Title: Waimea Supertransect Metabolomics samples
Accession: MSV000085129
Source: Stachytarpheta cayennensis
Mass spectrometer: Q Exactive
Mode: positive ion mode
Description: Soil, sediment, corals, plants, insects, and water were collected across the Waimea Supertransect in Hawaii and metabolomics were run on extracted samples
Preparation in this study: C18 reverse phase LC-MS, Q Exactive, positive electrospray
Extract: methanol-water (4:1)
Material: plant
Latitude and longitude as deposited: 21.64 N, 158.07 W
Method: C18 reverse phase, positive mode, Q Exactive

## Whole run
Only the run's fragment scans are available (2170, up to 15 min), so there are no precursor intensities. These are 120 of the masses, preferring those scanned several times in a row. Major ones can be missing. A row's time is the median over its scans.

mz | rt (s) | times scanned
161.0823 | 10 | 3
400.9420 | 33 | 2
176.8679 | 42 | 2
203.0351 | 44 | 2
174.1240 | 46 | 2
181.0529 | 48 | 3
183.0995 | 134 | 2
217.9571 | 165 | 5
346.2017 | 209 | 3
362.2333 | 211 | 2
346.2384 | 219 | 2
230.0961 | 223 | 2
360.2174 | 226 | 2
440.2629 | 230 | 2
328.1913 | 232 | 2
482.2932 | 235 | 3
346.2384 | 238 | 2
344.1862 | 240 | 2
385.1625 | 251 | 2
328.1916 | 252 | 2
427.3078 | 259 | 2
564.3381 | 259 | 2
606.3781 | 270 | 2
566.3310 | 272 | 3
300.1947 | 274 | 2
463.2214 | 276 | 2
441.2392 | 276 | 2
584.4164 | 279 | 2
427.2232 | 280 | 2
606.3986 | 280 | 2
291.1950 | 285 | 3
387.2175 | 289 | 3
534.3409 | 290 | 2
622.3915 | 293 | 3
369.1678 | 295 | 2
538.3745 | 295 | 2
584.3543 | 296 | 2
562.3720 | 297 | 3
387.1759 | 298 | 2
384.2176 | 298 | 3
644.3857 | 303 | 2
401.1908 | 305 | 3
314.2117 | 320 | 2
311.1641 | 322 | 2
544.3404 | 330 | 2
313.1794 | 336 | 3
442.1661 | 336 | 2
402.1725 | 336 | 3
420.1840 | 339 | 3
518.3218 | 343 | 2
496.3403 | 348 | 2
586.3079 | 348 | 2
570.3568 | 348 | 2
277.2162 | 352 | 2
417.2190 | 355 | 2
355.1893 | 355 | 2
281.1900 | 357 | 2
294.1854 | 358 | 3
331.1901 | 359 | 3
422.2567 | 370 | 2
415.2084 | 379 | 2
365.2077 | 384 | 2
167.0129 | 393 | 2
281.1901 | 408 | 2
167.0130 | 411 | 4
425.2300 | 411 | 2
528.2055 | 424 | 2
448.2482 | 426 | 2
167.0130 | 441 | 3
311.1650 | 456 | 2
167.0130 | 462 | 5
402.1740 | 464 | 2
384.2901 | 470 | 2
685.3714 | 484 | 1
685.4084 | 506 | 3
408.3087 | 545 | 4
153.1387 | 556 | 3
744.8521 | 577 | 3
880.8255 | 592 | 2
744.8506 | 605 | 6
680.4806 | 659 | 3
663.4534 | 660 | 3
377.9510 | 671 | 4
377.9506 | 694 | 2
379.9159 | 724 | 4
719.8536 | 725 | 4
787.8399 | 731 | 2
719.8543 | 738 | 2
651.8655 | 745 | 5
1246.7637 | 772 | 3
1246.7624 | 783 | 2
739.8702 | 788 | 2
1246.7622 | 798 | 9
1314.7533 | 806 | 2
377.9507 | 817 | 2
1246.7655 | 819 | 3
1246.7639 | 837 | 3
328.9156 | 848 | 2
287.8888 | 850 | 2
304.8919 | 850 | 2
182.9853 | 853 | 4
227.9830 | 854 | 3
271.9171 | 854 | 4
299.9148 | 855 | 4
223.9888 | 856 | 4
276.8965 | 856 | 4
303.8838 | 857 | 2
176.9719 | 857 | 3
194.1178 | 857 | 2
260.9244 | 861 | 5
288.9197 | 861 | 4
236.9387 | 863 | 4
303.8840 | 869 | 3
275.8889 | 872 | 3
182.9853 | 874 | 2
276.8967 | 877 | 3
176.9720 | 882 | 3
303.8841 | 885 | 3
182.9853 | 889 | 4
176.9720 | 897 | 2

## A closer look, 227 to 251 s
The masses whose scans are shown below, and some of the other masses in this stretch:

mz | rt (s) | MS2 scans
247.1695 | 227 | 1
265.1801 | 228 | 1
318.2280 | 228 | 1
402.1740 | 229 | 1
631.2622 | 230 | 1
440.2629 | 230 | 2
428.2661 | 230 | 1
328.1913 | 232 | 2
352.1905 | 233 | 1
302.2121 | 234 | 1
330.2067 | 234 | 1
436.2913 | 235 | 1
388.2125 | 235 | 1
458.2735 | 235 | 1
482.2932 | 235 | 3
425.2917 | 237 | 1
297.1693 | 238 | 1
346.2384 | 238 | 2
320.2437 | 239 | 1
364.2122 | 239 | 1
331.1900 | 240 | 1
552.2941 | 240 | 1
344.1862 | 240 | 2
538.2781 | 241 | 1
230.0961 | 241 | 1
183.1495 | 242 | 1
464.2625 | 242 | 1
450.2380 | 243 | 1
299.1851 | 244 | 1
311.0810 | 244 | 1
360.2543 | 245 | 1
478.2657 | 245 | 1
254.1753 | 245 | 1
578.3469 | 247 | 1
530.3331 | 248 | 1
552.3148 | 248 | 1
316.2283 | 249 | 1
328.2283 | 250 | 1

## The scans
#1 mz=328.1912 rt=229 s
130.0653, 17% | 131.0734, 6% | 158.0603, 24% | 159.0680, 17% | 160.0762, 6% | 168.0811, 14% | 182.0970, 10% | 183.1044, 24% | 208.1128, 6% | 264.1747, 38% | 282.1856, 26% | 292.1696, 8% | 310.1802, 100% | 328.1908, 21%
Ion formula C20H26NO3+; adduct and structure open. Estimated probability 0.99.
Fragment ions:
328.1908 = C20H26NO3+ precursor
310.1802 = C20H24NO2+ (H2O lost)
292.1696 = C20H22NO+ (2 H2O lost)
282.1856 = C19H24NO+ (CH2O2 lost)
264.1747 = C19H22N+ (CH2O2 + H2O lost)
208.1128 = C15H14N+
183.1044 = C13H13N+•
182.0970 = C13H12N+
168.0811 = C12H10N+
160.0762 = C10H10NO+
159.0680 = C10H9NO+•
158.0603 = C10H8NO+
130.0653 = C9H8N+

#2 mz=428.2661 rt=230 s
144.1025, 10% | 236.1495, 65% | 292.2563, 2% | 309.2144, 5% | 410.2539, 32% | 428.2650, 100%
Best ion formula, uncertain: C22H38NO7+. Estimated probability 0.58.
Fragment ions:
428.2650 = C22H38NO7+ precursor
410.2539 = C22H36NO6+ (H2O lost)
236.1495 = C10H22NO5+
144.1025 = C7H14NO2+

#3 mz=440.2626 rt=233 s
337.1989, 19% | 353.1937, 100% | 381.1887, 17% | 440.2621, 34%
Precursor loses C3H9N to 381.1887. Tentative formulas, best first: C21H39NNaO7+ 0.24.

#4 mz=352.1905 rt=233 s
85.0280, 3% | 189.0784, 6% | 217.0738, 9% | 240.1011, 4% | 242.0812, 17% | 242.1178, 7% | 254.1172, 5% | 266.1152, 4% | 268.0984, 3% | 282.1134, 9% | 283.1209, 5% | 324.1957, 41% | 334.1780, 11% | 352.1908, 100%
Ion formula C22H26NO3+; adduct and structure open. Estimated probability 0.99.
Fragment ions:
352.1908 = C22H26NO3+ precursor
324.1957 = C21H26NO2+ (CO lost)
283.1209 = C17H17NO3+•
282.1134 = C17H16NO3+ (C5H10 lost)
268.0984 = C16H14NO3+ (C6H12 lost)
254.1172 = C16H16NO2+ (C6H10O lost)
242.1178 = C15H16NO2+
242.0812 = C14H12NO3+
217.0738 = C12H11NO3+•
189.0784 = C11H11NO2+•
85.0280 = C4H5O2+

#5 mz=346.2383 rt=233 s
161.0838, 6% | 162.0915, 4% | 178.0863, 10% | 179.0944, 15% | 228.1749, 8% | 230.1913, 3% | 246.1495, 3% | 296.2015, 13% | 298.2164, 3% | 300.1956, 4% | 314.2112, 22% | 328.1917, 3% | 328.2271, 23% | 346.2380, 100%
C21H32NO3+; most likely C21H31NO3 as [M+H]+. No structure assigned. Estimated probability 0.70.
Fragment ions:
346.2380 = C21H32NO3+ precursor
328.2271 = C21H30NO2+ (H2O lost)
314.2112 = C20H28NO2+ (CH4O lost)
300.1956 = C19H26NO2+ (C2H6O lost)
298.2164 = C20H28NO+ (CH4O2 lost)
296.2015 = C20H26NO+
246.1495 = C15H20NO2+
230.1913 = C16H24N+
228.1749 = C16H22N+
179.0944 = C10H13NO2+•
178.0863 = C10H12NO2+
162.0915 = C10H12NO+
161.0838 = C10H11NO+•

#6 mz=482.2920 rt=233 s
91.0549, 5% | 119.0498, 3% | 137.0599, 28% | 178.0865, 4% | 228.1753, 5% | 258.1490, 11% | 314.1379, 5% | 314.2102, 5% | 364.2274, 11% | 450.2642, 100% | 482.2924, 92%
Tentative formulas, best first: C29H40NO5+ 0.60. Under C29H40NO5+: assigned ions: 450.2642 C28H36NO4+, 364.2274 C24H30NO2+, 258.1490 C16H20NO2+, 228.1753 C16H22N+, 178.0865 C10H12NO2+, 137.0599 C8H9O2+, 91.0549 C7H7+.

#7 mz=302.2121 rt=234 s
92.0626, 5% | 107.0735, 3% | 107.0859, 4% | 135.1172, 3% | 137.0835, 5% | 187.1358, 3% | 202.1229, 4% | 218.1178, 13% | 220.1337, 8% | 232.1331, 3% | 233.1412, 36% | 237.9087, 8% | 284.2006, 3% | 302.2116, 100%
C19H28NO2+; most likely C19H27NO2 as [M+H]+. No structure assigned. Estimated probability 0.82.
Fragment ions:
302.2116 = C19H28NO2+ precursor
284.2006 = C19H26NO+ (H2O lost)
233.1412 = C14H19NO2+•
232.1331 = C14H18NO2+ (C5H10 lost)
220.1337 = C13H18NO2+ (C6H10 lost)
218.1178 = C13H16NO2+ (C6H12 lost)
202.1229 = C13H16NO+
137.0835 = C8H11NO+•
135.1172 = C10H15+
107.0859 = C8H11+
92.0626 = C7H8+•

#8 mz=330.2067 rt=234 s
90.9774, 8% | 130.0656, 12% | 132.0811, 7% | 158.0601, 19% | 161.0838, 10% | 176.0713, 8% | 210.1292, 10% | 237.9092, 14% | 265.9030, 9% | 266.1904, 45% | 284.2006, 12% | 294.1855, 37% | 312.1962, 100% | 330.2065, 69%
Ion formula C20H28NO3+; adduct and structure open. Estimated probability 1.00.
Fragment ions:
330.2065 = C20H28NO3+ precursor
312.1962 = C20H26NO2+ (H2O lost)
294.1855 = C20H24NO+ (2 H2O lost)
284.2006 = C19H26NO+ (CH2O2 lost)
266.1904 = C19H24N+ (CH2O2 + H2O lost)
210.1292 = C15H16N+
176.0713 = C10H10NO2+
158.0601 = C10H8NO+
132.0811 = C9H10N+
130.0656 = C9H8N+

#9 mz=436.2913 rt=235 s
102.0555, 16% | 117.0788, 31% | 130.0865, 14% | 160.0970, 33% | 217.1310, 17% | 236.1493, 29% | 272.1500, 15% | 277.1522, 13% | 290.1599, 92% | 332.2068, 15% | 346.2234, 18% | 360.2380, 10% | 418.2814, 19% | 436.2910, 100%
Best ion formula, uncertain: C21H42NO8+. Estimated probability 0.51.
Fragment ions:
436.2910 = C21H42NO8+ precursor
418.2814 = C21H40NO7+ (H2O lost)
360.2380 = C18H34NO6+ (C3H8O2 lost)
346.2234 = C17H32NO6+ (C4H10O2 lost)
332.2068 = C16H30NO6+
290.1599 = C13H24NO6+
236.1493 = C10H22NO5+
160.0970 = C7H14NO3+
130.0865 = C6H12NO2+
102.0555 = C4H8NO2+

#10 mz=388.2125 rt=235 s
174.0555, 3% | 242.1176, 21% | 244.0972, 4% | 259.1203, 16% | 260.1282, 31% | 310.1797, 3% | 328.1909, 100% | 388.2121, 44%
Best ion formula, uncertain: C22H30NO5+. Estimated probability 0.83.
Fragment ions:
388.2121 = C22H30NO5+ precursor
328.1909 = C20H26NO3+ (C2H4O2 lost)
260.1282 = C15H18NO3+
259.1203 = C15H17NO3+•
244.0972 = C14H14NO3+
242.1176 = C15H16NO2+

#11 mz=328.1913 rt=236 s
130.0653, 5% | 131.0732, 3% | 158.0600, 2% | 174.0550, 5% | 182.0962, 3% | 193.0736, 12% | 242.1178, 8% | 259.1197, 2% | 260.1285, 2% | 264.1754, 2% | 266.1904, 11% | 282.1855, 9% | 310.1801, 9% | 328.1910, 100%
Ion formula C20H26NO3+; adduct and structure open. Estimated probability 0.99.
Fragment ions:
328.1910 = C20H26NO3+ precursor
310.1801 = C20H24NO2+ (H2O lost)
282.1855 = C19H24NO+ (CH2O2 lost)
266.1904 = C19H24N+ (CH2O3 lost)
264.1754 = C19H22N+ (CH2O2 + H2O lost)
260.1285 = C15H18NO3+ (C5H8 lost)
242.1178 = C15H16NO2+ (C5H10O lost)
193.0736 = C10H11NO3+•
182.0962 = C13H12N+
174.0550 = C10H8NO2+
158.0600 = C10H8NO+
131.0732 = C9H9N+•
130.0653 = C9H8N+

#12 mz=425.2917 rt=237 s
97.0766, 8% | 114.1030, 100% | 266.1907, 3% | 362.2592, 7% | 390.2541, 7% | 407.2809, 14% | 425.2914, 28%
Best ion formula, uncertain: C25H37N4O2+. Estimated probability 0.78.
Fragment ions:
425.2914 = C25H37N4O2+ precursor
407.2809 = C25H35N4O+ (H2O lost)
390.2541 = C25H32N3O+ (H2O + NH3 lost)
362.2592 = C24H32N3+ (CH5NO2 lost)
114.1030 = C5H12N3+
97.0766 = C5H9N2+

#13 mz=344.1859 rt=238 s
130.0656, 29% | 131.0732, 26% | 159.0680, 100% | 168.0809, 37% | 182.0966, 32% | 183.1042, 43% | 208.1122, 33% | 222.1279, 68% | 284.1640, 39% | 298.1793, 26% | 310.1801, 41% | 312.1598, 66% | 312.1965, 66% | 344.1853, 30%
Ion formula C20H26NO4+; adduct and structure open. Estimated probability 0.99.
Fragment ions:
344.1853 = C20H26NO4+ precursor
312.1598 = C19H22NO3+ (CH4O lost)
222.1279 = C16H16N+
208.1122 = C15H14N+
183.1042 = C13H13N+•
182.0966 = C13H12N+
168.0809 = C12H10N+
159.0680 = C10H9NO+•
131.0732 = C9H9N+•
130.0656 = C9H8N+

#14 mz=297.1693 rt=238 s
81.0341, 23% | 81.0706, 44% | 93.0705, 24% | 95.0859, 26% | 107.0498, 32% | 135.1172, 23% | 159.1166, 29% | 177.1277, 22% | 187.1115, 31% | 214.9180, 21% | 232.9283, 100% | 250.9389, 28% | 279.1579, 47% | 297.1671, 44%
Best ion formula, uncertain: C16H25O5+. Estimated probability 0.76.
Fragment ions:
297.1671 = C16H25O5+ precursor
187.1115 = C13H15O+
177.1277 = C12H17O+
159.1166 = C12H15+
135.1172 = C10H15+
107.0498 = C7H7O+
95.0859 = C7H11+
93.0705 = C7H9+
81.0706 = C6H9+
81.0341 = C5H5O+

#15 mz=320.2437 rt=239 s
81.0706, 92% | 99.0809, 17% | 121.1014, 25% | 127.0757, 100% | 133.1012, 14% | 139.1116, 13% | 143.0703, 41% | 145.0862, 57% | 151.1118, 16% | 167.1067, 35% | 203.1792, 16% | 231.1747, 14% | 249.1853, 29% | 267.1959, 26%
A weak lead: FA 16:1;O3, C16H30O5, [M+NH4]+. Estimated probability 0.78.
Fragment ions:
267.1959 = C16H27O3+ (2 H2O + NH3 lost)
249.1853 = C16H25O2+
231.1747 = C16H23O+
203.1792 = C15H23+
167.1067 = C10H15O2+
151.1118 = C10H15O+
145.0862 = C7H13O3+
143.0703 = C7H11O3+
139.1116 = C9H15O+
133.1012 = C10H13+
127.0757 = C7H11O2+
121.1014 = C9H13+
99.0809 = C6H11O+
81.0706 = C6H9+

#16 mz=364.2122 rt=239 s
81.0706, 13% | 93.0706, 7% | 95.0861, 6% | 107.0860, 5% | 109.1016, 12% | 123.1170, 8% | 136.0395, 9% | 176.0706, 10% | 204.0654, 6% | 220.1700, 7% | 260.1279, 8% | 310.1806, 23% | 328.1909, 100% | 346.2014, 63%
Ion formula C20H30NO5+; adduct and structure open. Estimated probability 0.99.
Fragment ions:
346.2014 = C20H28NO4+ (H2O lost)
328.1909 = C20H26NO3+ (2 H2O lost)
310.1806 = C20H24NO2+ (3 H2O lost)
260.1279 = C15H18NO3+
220.1700 = C14H22NO+
204.0654 = C11H10NO3+
176.0706 = C10H10NO2+
136.0395 = C7H6NO2+
123.1170 = C9H15+
109.1016 = C8H13+
107.0860 = C8H11+
95.0861 = C7H11+
93.0706 = C7H9+
81.0706 = C6H9+

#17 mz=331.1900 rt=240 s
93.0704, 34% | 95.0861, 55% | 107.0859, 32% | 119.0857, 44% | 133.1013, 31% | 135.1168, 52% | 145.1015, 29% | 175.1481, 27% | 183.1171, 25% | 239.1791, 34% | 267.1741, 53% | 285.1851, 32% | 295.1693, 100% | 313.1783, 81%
Ion formula C20H27O4+; adduct and structure open. Estimated probability 1.00.
Fragment ions:
295.1693 = C20H23O2+ (2 H2O lost)
285.1851 = C19H25O2+ (CH2O2 lost)
267.1741 = C19H23O+ (CH2O2 + H2O lost)
239.1791 = C18H23+ (C2H4O4 lost)
183.1171 = C14H15+
175.1481 = C13H19+
145.1015 = C11H13+
135.1168 = C10H15+
133.1013 = C10H13+
119.0857 = C9H11+
107.0859 = C8H11+
95.0861 = C7H11+
93.0704 = C7H9+

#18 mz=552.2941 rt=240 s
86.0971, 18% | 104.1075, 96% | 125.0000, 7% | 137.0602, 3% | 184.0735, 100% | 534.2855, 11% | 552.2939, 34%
Precursor loses H2O to 534.2855. Tentative formulas, best first: C30H43NNaO7+ 0.79. The first would be C30H43NO7 as [M+Na]+. Under C30H43NNaO7+: assigned ions: 534.2855 C30H41NNaO6+, 104.1075 C5H14NO+, 86.0971 C5H12N+.

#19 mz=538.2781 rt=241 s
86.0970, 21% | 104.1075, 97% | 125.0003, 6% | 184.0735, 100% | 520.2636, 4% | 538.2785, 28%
Tentative formulas, best first: C29H41NNaO7+ 0.76. The first would be C29H41NO7 as [M+Na]+. Under C29H41NNaO7+: fragments: 104.1075 C5H14NO+, 86.0970 C5H12N+.

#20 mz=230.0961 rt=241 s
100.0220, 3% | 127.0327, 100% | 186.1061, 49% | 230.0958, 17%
[M+H]+, C9H15N3O2S, c1(CC(C(=O)[O-])[N+](C)(C)C)c[nH]c(=S)[nH]1, Ergothioneine [level 2].
Fragment ions:
230.0958 = C9H16N3O2S+ precursor
186.1061 = C8H16N3S+ (CO2 lost)
127.0327 = C5H7N2S+
100.0220 = C4H6NS+

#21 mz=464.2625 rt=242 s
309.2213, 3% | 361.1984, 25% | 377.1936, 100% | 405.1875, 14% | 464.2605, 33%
Best ion formula, uncertain: C23H39NNaO7+. This ion alone may not settle the call. Estimated probability 0.53.
Fragment ions:
464.2605 = C23H39NNaO7+ precursor
377.1936 = C19H30NaO6+ (C4H9NO lost)
361.1984 = C19H30NaO5+

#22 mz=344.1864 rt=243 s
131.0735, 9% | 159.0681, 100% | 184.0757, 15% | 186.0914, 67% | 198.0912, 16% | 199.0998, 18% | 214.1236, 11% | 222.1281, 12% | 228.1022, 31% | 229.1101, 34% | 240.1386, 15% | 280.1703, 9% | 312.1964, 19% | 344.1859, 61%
Ion formula C20H26NO4+; adduct and structure open. Estimated probability 0.98.
Fragment ions:
344.1859 = C20H26NO4+ precursor
280.1703 = C19H22NO+ (CH2O2 + H2O lost)
240.1386 = C16H18NO+
229.1101 = C14H15NO2+•
228.1022 = C14H14NO2+
222.1281 = C16H16N+
214.1236 = C14H16NO+
199.0998 = C13H13NO+•
198.0912 = C13H12NO+
186.0914 = C12H12NO+
184.0757 = C12H10NO+
159.0681 = C10H9NO+•

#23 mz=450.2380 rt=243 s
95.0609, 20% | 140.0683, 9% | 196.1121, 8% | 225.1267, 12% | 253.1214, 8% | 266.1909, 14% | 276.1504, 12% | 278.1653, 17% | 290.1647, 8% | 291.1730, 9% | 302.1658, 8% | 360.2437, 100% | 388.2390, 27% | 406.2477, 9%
Fragments with one fitting formula: 95.0609 C5H7N2+. Tentative formulas, best first: C18H36N5O6S+ 0.28; C26H32N3O4+ 0.28; C22H38NNaO5P+ 0.10.

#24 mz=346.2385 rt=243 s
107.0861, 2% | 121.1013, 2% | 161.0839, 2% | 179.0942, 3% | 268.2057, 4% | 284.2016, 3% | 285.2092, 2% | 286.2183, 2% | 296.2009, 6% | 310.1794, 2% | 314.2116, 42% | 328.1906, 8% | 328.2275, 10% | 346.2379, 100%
Ion formula C21H32NO3+; adduct and structure open. Estimated probability 0.98.
Fragment ions:
346.2379 = C21H32NO3+ precursor
328.2275 = C21H30NO2+ (H2O lost)
314.2116 = C20H28NO2+ (CH4O lost)
296.2009 = C20H26NO+
286.2183 = C19H28NO+ (C2H4O2 lost)
284.2016 = C19H26NO+ (C2H6O2 lost)
268.2057 = C19H26N+ (C2H6O3 lost)
121.1013 = C9H13+
107.0861 = C8H11+

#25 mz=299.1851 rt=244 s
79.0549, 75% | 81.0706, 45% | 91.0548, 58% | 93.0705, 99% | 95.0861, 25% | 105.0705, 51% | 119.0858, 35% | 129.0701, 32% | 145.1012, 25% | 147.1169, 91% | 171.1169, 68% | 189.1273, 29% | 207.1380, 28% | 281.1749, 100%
Ion formula C16H27O5+; adduct and structure open. Estimated probability 0.99.
Fragment ions:
281.1749 = C16H25O4+ (H2O lost)
207.1380 = C13H19O2+ (C3H8O3 lost)
189.1273 = C13H17O+
171.1169 = C13H15+
147.1169 = C11H15+
145.1012 = C11H13+
129.0701 = C10H9+
119.0858 = C9H11+
105.0705 = C8H9+
95.0861 = C7H11+
93.0705 = C7H9+
91.0548 = C7H7+
81.0706 = C6H9+
79.0549 = C6H7+

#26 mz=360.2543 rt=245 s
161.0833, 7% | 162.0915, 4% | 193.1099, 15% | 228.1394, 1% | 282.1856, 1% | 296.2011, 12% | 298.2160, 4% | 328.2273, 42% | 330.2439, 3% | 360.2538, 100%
C22H34NO3+; most likely C22H33NO3 as [M+H]+. No structure assigned. Estimated probability 0.83.
Fragment ions:
360.2538 = C22H34NO3+ precursor
330.2439 = C21H32NO2+ (CH2O lost)
328.2273 = C21H30NO2+ (CH4O lost)
296.2011 = C20H26NO+
193.1099 = C11H15NO2+•
162.0915 = C10H12NO+
161.0833 = C10H11NO+•

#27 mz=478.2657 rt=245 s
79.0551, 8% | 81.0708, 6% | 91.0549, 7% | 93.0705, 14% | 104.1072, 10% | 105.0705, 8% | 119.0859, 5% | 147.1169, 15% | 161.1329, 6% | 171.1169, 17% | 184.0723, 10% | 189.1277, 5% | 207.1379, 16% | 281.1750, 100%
C22H40NO10+; most likely C22H36O10 as [M+NH4]+. No structure assigned. Estimated probability 0.96.
Fragment ions:
281.1750 = C16H25O4+
207.1379 = C13H19O2+
189.1277 = C13H17O+
171.1169 = C13H15+
161.1329 = C12H17+
147.1169 = C11H15+
119.0859 = C9H11+
105.0705 = C8H9+
93.0705 = C7H9+
91.0549 = C7H7+
81.0708 = C6H9+
79.0551 = C6H7+

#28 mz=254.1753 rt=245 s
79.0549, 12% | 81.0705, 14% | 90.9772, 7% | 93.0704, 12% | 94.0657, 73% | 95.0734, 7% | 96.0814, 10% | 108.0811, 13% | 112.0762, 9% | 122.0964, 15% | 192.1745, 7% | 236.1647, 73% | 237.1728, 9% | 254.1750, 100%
C14H24NO3+; most likely C14H23NO3 as [M+H]+. No structure assigned. Estimated probability 0.70.
Fragment ions:
254.1750 = C14H24NO3+ precursor
237.1728 = C14H23NO2+•
236.1647 = C14H22NO2+ (H2O lost)
192.1745 = C13H22N+ (CH2O3 lost)
122.0964 = C8H12N+
112.0762 = C6H10NO+
108.0811 = C7H10N+
96.0814 = C6H10N+
94.0657 = C6H8N+
93.0704 = C7H9+
81.0705 = C6H9+
79.0549 = C6H7+

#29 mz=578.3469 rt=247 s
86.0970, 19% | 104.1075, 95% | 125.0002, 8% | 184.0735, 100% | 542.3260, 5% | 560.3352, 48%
Likely the lipid PC 20:2;O (C28H52NO9P, [M+H]+). Estimated probability 0.81.
Fragment ions:
560.3352 = C28H51NO8P+ (H2O lost)
542.3260 = C28H49NO7P+ (2 H2O lost)
184.0735 = C5H15NO4P+
125.0002 = C2H6O4P+
104.1075 = C5H14NO+
86.0970 = C5H12N+

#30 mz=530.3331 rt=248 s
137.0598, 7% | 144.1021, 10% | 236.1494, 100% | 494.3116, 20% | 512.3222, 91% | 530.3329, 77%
Best ion formula, uncertain: C27H48NO9+. Estimated probability 0.69.
Fragment ions:
530.3329 = C27H48NO9+ precursor
512.3222 = C27H46NO8+ (H2O lost)
494.3116 = C27H44NO7+ (2 H2O lost)
236.1494 = C10H22NO5+
144.1021 = C7H14NO2+
137.0598 = C8H9O2+

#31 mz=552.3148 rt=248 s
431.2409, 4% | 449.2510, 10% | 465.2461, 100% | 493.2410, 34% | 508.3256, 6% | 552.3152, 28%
Best ion formula, uncertain: C27H47NNaO9+. Estimated probability 0.51.
Fragment ions:
552.3152 = C27H47NNaO9+ precursor
508.3256 = C26H47NNaO7+ (CO2 lost)
493.2410 = C24H38NaO9+ (C3H9N lost)
465.2461 = C23H38NaO8+ (C4H9NO lost)
449.2510 = C23H38NaO7+

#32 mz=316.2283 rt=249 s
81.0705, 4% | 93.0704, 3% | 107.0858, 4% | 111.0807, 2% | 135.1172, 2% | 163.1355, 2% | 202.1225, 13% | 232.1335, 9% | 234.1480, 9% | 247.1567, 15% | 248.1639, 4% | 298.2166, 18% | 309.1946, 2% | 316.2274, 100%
Best ion formula, uncertain: C20H30NO2+. Estimated probability 0.79.
Fragment ions:
316.2274 = C20H30NO2+ precursor
298.2166 = C20H28NO+ (H2O lost)
247.1567 = C15H21NO2+•
232.1335 = C14H18NO2+ (C6H12 lost)
202.1225 = C13H16NO+
163.1355 = C11H17N+•
135.1172 = C10H15+
111.0807 = C7H11O+
107.0858 = C8H11+
93.0704 = C7H9+
81.0705 = C6H9+

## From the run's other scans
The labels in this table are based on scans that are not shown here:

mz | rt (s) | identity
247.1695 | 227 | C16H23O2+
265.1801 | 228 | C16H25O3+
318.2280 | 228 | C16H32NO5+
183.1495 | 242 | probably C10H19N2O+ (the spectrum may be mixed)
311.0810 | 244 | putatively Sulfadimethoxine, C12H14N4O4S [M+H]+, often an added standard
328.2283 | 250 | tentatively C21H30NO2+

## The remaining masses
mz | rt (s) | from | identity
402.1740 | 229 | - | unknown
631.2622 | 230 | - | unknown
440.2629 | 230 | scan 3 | unknown
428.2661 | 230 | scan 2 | tentatively C22H38NO7+
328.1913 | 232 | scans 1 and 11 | C20H26NO3+
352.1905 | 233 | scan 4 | C22H26NO3+
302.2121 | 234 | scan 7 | probably C19H27NO2 [M+H]+
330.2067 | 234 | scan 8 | C20H28NO3+
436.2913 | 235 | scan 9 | tentatively C21H42NO8+
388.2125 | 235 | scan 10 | tentatively C22H30NO5+
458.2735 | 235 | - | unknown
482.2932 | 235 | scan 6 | unknown
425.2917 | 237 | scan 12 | tentatively C25H37N4O2+
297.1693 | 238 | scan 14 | tentatively C16H25O5+
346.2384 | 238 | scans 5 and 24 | probably C21H31NO3 [M+H]+
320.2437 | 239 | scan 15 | tentatively FA 16:1;O3, C16H30O5 [M+NH4]+
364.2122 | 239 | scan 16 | C20H30NO5+
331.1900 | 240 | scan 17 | C20H27O4+
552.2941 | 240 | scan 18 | unknown
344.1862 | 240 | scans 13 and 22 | C20H26NO4+
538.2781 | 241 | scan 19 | unknown
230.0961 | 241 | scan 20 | putatively Ergothioneine, C9H15N3O2S [M+H]+
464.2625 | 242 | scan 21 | tentatively C23H39NNaO7+
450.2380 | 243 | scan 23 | unknown
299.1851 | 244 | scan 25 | C16H27O5+
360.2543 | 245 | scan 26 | probably C22H33NO3 [M+H]+
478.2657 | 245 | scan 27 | probably C22H36O10 [M+NH4]+
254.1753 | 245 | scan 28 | probably C14H23NO3 [M+H]+
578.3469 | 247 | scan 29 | likely PC 20:2;O, C28H52NO9P [M+H]+
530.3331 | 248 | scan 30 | tentatively C27H48NO9+
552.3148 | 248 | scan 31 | tentatively C27H47NNaO9+
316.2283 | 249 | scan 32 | tentatively C20H30NO2+